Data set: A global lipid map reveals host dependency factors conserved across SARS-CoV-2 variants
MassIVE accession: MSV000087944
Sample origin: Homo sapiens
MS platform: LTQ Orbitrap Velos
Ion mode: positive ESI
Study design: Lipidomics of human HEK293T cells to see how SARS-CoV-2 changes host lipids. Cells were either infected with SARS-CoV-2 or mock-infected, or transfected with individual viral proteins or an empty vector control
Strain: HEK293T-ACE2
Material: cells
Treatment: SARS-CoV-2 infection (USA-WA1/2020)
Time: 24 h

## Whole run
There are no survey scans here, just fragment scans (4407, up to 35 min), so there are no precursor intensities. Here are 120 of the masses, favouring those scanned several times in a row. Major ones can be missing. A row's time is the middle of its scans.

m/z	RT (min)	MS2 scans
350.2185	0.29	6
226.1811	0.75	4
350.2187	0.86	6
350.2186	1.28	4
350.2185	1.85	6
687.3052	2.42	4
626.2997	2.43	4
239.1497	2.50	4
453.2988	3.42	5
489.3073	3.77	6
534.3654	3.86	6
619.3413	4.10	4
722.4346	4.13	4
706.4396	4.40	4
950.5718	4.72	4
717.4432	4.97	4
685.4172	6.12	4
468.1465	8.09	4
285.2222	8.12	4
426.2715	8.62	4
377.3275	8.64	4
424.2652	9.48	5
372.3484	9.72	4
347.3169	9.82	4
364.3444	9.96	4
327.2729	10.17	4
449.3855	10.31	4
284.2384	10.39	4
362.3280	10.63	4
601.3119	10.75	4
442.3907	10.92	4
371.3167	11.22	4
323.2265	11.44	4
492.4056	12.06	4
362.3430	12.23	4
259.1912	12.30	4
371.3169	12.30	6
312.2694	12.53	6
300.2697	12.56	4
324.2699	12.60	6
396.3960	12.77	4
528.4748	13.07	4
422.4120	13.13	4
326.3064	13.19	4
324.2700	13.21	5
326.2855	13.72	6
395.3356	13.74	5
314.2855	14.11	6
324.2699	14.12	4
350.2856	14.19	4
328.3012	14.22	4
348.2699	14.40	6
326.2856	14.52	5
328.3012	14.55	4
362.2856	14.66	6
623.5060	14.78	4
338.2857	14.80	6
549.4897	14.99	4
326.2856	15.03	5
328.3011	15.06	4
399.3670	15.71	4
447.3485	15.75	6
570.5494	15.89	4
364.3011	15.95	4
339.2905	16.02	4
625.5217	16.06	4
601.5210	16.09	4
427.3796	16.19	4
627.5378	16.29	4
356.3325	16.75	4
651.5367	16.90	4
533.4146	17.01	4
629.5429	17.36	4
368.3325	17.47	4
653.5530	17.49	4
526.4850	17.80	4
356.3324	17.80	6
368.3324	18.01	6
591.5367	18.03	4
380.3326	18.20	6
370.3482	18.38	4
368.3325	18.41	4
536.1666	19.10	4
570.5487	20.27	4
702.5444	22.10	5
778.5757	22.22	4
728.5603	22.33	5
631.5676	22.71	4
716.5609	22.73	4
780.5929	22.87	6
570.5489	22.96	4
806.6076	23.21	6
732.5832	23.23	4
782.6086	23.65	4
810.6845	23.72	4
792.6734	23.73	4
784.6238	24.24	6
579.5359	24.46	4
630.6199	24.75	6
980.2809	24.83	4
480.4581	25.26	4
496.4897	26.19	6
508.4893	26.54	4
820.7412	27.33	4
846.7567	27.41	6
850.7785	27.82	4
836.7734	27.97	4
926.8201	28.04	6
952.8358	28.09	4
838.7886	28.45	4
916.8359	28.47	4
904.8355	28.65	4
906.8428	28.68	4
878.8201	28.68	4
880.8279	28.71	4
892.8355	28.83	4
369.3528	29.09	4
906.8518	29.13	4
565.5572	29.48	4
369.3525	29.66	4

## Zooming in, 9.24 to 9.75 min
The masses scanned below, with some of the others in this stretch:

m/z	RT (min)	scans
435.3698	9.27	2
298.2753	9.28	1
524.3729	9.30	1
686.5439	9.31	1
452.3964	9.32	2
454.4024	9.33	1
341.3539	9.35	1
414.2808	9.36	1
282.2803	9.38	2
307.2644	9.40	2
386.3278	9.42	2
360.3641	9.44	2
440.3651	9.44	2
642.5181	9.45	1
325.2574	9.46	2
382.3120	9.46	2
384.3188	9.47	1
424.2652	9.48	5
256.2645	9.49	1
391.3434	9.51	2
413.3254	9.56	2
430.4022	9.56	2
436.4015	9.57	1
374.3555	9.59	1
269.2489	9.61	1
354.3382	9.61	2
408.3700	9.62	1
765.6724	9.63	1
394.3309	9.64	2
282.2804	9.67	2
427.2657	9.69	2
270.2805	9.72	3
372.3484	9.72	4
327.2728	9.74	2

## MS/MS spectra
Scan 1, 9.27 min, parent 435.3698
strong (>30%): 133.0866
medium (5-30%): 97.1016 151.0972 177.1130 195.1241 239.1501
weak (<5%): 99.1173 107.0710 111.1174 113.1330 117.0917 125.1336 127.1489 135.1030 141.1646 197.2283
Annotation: [M+H]+ of C24H50O6; a weak lead is CCCCCCCCCCCCCCOCCOCCOCCOCCOCCO or something close to it. Likely class: Organooxygen compounds.
Peak formulas, by exact mass:
- m/z 239.1501 C10H23O6+
- m/z 195.1241 C8H19O5+
- m/z 151.0972 C6H15O4+
- m/z 97.1016 C7H13+

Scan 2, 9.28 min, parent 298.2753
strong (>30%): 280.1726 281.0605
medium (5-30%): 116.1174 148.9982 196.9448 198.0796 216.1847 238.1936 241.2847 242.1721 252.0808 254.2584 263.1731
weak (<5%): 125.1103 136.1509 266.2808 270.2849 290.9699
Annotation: Tentative composition C18H36NO2+. Some main peaks are unassigned, so the spectrum may be mixed.

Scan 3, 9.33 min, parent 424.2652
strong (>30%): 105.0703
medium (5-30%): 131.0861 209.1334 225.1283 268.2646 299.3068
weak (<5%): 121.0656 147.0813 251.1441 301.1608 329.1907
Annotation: Ion formula C30H34NO+; adduct and structure open.
Ranked candidates for C30H30O [M+NH4]+:
- 22% 2,4,5-tris(1-phenylethyl)phenol, CC(c1ccccc1)c1cc(C(C)c2ccccc2)c(C(C)c2ccccc2)cc1O
- 14% 2,3,6-tris(1-phenylethyl)phenol, CC(c1ccccc1)c1ccc(C(C)c2ccccc2)c(C(C)c2ccccc2)c1O
- 8% 2,4,6-tris(1-phenylethyl)phenol, CC(c1ccccc1)c1cc(C(C)c2ccccc2)c(O)c(C(C)c2ccccc2)c1
- 5% 2,3,5-tris(1-phenylethyl)phenol, CC(c1ccccc1)c1cc(O)c(C(C)c2ccccc2)c(C(C)c2ccccc2)c1
- 4% 3,4,5-tris(1-phenylethyl)phenol, CC(c1ccccc1)c1cc(O)cc(C(C)c2ccccc2)c1C(C)c1ccccc1
- 47% something else
Peak formulas, by exact mass:
- m/z 225.1283 C16H17O+
- m/z 209.1334 C16H17+
- m/z 131.0861 C10H11+
- m/z 105.0703 C8H9+

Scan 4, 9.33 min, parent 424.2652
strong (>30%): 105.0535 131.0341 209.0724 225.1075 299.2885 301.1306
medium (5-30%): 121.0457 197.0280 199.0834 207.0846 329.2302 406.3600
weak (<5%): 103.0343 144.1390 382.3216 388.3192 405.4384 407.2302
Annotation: Ion formula C30H34NO+; adduct and structure open. This scan alone may not settle the call. Some main peaks are unassigned, so the spectrum may be mixed.

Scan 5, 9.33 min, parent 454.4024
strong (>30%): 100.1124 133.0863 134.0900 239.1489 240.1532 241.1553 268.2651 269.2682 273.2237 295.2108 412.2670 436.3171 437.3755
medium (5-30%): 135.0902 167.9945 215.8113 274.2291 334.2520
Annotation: Tentative composition C26H52N3O3+. This scan alone may not settle the call.

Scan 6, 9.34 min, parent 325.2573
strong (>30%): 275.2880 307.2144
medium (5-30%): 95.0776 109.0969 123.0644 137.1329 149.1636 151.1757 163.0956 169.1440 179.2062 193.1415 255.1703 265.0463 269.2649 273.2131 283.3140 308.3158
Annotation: By mass alone: 137.1329 C10H17+.

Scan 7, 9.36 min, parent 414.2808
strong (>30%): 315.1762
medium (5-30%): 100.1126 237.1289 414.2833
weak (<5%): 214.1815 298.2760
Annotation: Likely formula C29H35NO ([M+H]+, ion C29H36NO+). Likely class: Benzene and substituted derivatives.
Peak formulas, by exact mass:
- m/z 414.2833 C29H36NO+ precursor
- m/z 315.1762 C23H23O+ loss of C6H13N
- m/z 237.1289 C17H17O+
- m/z 100.1126 C6H14N+

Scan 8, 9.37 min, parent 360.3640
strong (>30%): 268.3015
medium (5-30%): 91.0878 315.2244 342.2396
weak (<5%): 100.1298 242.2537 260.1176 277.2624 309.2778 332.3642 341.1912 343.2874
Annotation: Cetalkonium, CCCCCCCCCCCCCCCC[N+](C)(C)Cc1ccccc1 or a close isomer (C25H46N, [M]+). Likely class: Benzene and substituted derivatives.
Ranked candidates for C25H46N [M]+:
- 33% Cetalkonium, CCCCCCCCCCCCCCCC[N+](C)(C)Cc1ccccc1
- 67% something else
Peak formulas, by exact mass:
- m/z 268.3015 C18H38N+ loss of C7H8

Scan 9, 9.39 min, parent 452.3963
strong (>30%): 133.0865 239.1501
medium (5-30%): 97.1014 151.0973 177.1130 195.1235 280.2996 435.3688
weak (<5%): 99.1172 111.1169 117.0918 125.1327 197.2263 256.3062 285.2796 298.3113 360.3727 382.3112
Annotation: Elutes with scan 1, and the two masses fit one molecule, C24H50O6, as [M+H]+ there and [M+NH4]+ here. So this ion is probably C24H54NO6+.
Ranked candidates for C24H50O6 [M+NH4]+:
- 54% CCCCCCCCCCCCCCOCCOCCOCCOCCOCCO
- 46% something else
Peak formulas, by exact mass:
- m/z 435.3688 C24H51O6+ loss of NH3
- m/z 239.1501 C10H23O6+
- m/z 195.1235 C8H19O5+
- m/z 151.0973 C6H15O4+
- m/z 111.1169 C8H15+
- m/z 97.1014 C7H13+

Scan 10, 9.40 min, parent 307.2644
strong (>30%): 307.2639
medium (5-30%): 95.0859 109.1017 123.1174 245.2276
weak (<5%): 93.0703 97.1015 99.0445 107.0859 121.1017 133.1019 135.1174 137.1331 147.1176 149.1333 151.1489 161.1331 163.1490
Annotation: Ion formula C20H35O2+; adduct and structure open.
Peak formulas, by exact mass:
- m/z 307.2639 C20H35O2+ precursor
- m/z 245.2276 C18H29+ loss of C2H6O2
- m/z 163.1490 C12H19+
- m/z 161.1331 C12H17+
- m/z 151.1489 C11H19+
- m/z 149.1333 C11H17+
- m/z 147.1176 C11H15+
- m/z 137.1331 C10H17+
- m/z 135.1174 C10H15+
- m/z 133.1019 C10H13+
- m/z 123.1174 C9H15+
- m/z 121.1017 C9H13+
- m/z 109.1017 C8H13+
- m/z 107.0859 C8H11+
- m/z 99.0445 C5H7O2+
- m/z 97.1015 C7H13+
- m/z 95.0859 C7H11+
- m/z 93.0703 C7H9+

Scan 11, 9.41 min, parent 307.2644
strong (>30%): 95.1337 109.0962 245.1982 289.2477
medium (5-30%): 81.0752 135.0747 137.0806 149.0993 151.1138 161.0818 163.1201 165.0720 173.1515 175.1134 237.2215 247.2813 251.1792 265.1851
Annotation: Tentative composition C20H35O2+. Some main peaks are unassigned, so the spectrum may be mixed.

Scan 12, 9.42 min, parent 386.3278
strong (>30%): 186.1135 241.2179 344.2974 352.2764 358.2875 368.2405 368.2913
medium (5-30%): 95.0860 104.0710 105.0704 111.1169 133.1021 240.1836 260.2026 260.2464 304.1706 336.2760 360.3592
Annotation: Tentative composition C22H44NO4+. This scan alone may not settle the call.

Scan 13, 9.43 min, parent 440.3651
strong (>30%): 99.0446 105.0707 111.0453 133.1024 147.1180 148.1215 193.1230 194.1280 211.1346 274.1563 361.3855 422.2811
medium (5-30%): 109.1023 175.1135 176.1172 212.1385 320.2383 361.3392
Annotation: By mass alone: 147.1180 C11H15+, 105.0707 C8H9+, 99.0446 C5H7O2+.

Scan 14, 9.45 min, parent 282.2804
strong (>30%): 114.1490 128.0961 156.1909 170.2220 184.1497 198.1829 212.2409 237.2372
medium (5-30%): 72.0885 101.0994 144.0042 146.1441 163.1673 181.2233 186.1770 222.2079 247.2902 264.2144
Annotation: Tentative composition C18H36NO+. Some main peaks are unassigned, so the spectrum may be mixed.

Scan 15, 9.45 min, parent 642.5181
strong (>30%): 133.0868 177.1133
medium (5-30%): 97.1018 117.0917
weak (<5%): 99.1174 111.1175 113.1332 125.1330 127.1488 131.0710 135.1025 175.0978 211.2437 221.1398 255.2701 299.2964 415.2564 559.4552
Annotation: Likely formula C33H68O10 ([M+NH4]+, ion C33H72NO10+). Likely class: Organooxygen compounds.
Peak formulas, by exact mass:
- m/z 221.1398 C10H21O5+
- m/z 177.1133 C8H17O4+
- m/z 133.0868 C6H13O3+
- m/z 117.0917 C6H13O2+
- m/z 111.1175 C8H15+
- m/z 97.1018 C7H13+

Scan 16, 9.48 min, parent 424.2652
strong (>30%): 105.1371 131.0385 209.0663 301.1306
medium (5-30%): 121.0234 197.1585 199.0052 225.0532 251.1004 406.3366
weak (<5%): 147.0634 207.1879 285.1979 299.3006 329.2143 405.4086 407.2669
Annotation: Ion formula C30H34NO+; adduct and structure open. This scan alone may not settle the call. Some main peaks are unassigned, so the spectrum may be mixed.

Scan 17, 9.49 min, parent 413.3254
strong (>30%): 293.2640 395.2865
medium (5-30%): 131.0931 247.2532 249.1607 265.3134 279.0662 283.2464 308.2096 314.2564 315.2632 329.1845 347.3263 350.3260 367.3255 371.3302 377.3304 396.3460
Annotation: Ion formula C22H46NaO5+; adduct and structure open. Another ion of the same compound would help confirm this.

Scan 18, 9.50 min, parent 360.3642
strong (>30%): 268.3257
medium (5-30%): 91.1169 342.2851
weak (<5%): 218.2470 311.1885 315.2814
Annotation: Tentative composition C25H46N+. This scan alone may not settle the call. Some main peaks are unassigned, so the spectrum may be mixed.

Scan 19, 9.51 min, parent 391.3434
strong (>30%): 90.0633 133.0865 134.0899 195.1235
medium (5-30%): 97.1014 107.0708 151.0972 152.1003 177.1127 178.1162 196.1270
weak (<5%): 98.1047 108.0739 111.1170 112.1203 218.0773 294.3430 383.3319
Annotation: [M+H]+ of C22H46O5; a weak lead is 2-[2-[2-(2-tetradecoxyethoxy)ethoxy]ethoxy]ethanol, CCCCCCCCCCCCCCOCCOCCOCCOCCO or something close to it. Likely class: Organooxygen compounds.
Peak formulas, by exact mass:
- m/z 195.1235 C8H19O5+
- m/z 151.0972 C6H15O4+
- m/z 107.0708 C4H11O3+
- m/z 97.1014 C7H13+

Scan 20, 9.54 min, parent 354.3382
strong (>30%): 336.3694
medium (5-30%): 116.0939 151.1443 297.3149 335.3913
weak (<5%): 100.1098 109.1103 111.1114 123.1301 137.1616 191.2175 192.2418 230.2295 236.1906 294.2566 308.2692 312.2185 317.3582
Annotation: Tentative composition C22H44NO2+. Some main peaks are unassigned, so the spectrum may be mixed.

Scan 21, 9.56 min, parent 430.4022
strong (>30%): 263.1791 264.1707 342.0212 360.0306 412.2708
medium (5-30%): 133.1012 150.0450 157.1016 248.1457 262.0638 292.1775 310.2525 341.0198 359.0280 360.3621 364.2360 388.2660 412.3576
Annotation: By mass alone: 157.1016 C12H13+, 133.1012 C10H13+.

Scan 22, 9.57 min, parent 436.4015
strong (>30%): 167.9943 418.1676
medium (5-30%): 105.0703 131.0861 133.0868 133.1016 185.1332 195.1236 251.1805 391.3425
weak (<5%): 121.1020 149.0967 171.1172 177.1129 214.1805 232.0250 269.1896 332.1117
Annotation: Tentative composition C24H54NO5+. This scan alone may not settle the call.

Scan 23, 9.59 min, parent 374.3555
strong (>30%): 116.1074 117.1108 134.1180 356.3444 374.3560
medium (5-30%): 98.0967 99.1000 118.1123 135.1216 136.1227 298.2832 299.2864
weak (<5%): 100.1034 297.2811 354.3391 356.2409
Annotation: Tentative composition C22H46NO3+. What was isolated is the M+2 isotope of that ion.

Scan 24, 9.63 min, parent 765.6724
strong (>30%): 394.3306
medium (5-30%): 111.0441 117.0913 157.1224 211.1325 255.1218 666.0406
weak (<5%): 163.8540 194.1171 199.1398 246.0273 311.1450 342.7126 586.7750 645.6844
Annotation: Likely formula C22H45NO3 ([2M+Na]+, ion C44H90N2NaO6+). Likely class: Fatty Acyls. Another ion of the same compound would help confirm this.
Peak formulas, by exact mass:
- m/z 394.3306 C22H45NNaO3+
- m/z 255.1218 C11H20NaO5+
- m/z 157.1224 C9H17O2+
- m/z 117.0913 C6H13O2+
- m/z 111.0441 C6H7O2+

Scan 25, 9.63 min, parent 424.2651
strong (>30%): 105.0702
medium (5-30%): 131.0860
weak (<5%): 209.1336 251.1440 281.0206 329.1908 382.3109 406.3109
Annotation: Ion formula C30H34NO+; adduct and structure open.
Ranked candidates for C30H30O [M+NH4]+:
- 23% 2,4,5-tris(1-phenylethyl)phenol, CC(c1ccccc1)c1cc(C(C)c2ccccc2)c(C(C)c2ccccc2)cc1O
- 14% 2,3,6-tris(1-phenylethyl)phenol, CC(c1ccccc1)c1ccc(C(C)c2ccccc2)c(C(C)c2ccccc2)c1O
- 8% 2,4,6-tris(1-phenylethyl)phenol, CC(c1ccccc1)c1cc(C(C)c2ccccc2)c(O)c(C(C)c2ccccc2)c1
- 5% 2,3,5-tris(1-phenylethyl)phenol, CC(c1ccccc1)c1cc(O)c(C(C)c2ccccc2)c(C(C)c2ccccc2)c1
- 4% 3,4,5-tris(1-phenylethyl)phenol, CC(c1ccccc1)c1cc(O)cc(C(C)c2ccccc2)c1C(C)c1ccccc1
- 46% something else
Peak formulas, by exact mass:
- m/z 251.1440 C18H19O+
- m/z 131.0860 C10H11+
- m/z 105.0702 C8H9+

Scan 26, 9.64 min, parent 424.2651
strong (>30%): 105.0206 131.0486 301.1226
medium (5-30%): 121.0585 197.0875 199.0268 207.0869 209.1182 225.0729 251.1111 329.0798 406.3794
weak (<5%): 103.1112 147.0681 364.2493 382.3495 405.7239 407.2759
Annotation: Ion formula C30H34NO+; adduct and structure open. This scan alone may not settle the call.

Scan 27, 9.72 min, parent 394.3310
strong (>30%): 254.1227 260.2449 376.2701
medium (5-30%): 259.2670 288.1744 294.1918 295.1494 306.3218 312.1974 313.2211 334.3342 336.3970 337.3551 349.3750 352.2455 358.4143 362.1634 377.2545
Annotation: Comes out with scan 24, and the two masses fit one molecule, C22H45NO3, as [2M+Na]+ there and [M+Na]+ here. The ion is then C22H45NNaO3+.

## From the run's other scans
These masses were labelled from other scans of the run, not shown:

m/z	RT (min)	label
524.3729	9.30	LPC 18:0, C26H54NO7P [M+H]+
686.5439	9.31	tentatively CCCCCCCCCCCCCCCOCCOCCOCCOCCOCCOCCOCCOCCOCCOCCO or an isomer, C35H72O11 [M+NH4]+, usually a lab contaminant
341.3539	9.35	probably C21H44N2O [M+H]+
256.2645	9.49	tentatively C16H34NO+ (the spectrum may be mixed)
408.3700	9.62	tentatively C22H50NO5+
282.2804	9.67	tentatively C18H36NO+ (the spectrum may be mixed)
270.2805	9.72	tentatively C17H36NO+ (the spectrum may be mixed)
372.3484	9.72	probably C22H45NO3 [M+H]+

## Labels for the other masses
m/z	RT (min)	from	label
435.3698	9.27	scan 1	tentatively CCCCCCCCCCCCCCOCCOCCOCCOCCOCCO or an isomer, C24H50O6 [M+H]+, usually a lab contaminant
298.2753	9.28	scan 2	tentatively C18H36NO2+ (the spectrum may be mixed)
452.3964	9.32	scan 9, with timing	probably [M+NH4]+ of the molecule that gives 435.3698 (tentatively CCCCCCCCCCCCCCOCCOCCOCCOCCOCCO or an isomer), usually a lab contaminant
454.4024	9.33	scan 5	tentatively C26H52N3O3+
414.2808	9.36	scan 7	probably C29H35NO [M+H]+
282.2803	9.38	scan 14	tentatively C18H36NO+ (the spectrum may be mixed)
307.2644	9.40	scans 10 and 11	C20H35O2+
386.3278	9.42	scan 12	tentatively C22H44NO4+
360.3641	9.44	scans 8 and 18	Cetalkonium or an isomer, C25H46N [M]+, usually a lab contaminant
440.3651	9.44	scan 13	not assigned
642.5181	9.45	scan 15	probably C33H68O10 [M+NH4]+
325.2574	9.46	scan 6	not assigned
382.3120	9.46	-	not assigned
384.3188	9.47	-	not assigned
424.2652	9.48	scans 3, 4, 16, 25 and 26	C30H34NO+
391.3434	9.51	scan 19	tentatively 2-[2-[2-(2-tetradecoxyethoxy)ethoxy]ethoxy]ethanol or an isomer, C22H46O5 [M+H]+, usually a lab contaminant
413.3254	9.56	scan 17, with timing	probably [M+Na]+ of the molecule that gives 391.3434 (C22H46O5), usually a lab contaminant
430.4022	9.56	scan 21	not assigned
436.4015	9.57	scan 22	tentatively C24H54NO5+
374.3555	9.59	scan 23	perhaps an isotope peak of C22H46NO3+
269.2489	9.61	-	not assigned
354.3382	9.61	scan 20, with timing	probably [M+H-H2O]+ of the molecule that gives 765.6724 (C22H45NO3)
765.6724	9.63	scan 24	probably C22H45NO3 [2M+Na]+
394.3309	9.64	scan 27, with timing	probably [M+Na]+ of the molecule that gives 765.6724 (C22H45NO3)
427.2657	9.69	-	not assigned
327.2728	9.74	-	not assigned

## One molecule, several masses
- At 9.27 min, 2 masses probably come from one molecule, tentatively CCCCCCCCCCCCCCOCCOCCOCCOCCOCCO or an isomer (C24H50O6), usually a lab contaminant: 435.3698 [M+H]+ and 452.3964 [M+NH4]+.
- At 9.51 min, 2 masses probably come from one molecule, tentatively 2-[2-[2-(2-tetradecoxyethoxy)ethoxy]ethoxy]ethanol or an isomer (C22H46O5), usually a lab contaminant: 391.3434 [M+H]+ and 413.3254 [M+Na]+.
- At 9.63 min, 3 masses probably come from one molecule, C22H45NO3: 765.6724 [2M+Na]+, 394.3309 [M+Na]+ and 354.3382 [M+H-H2O]+.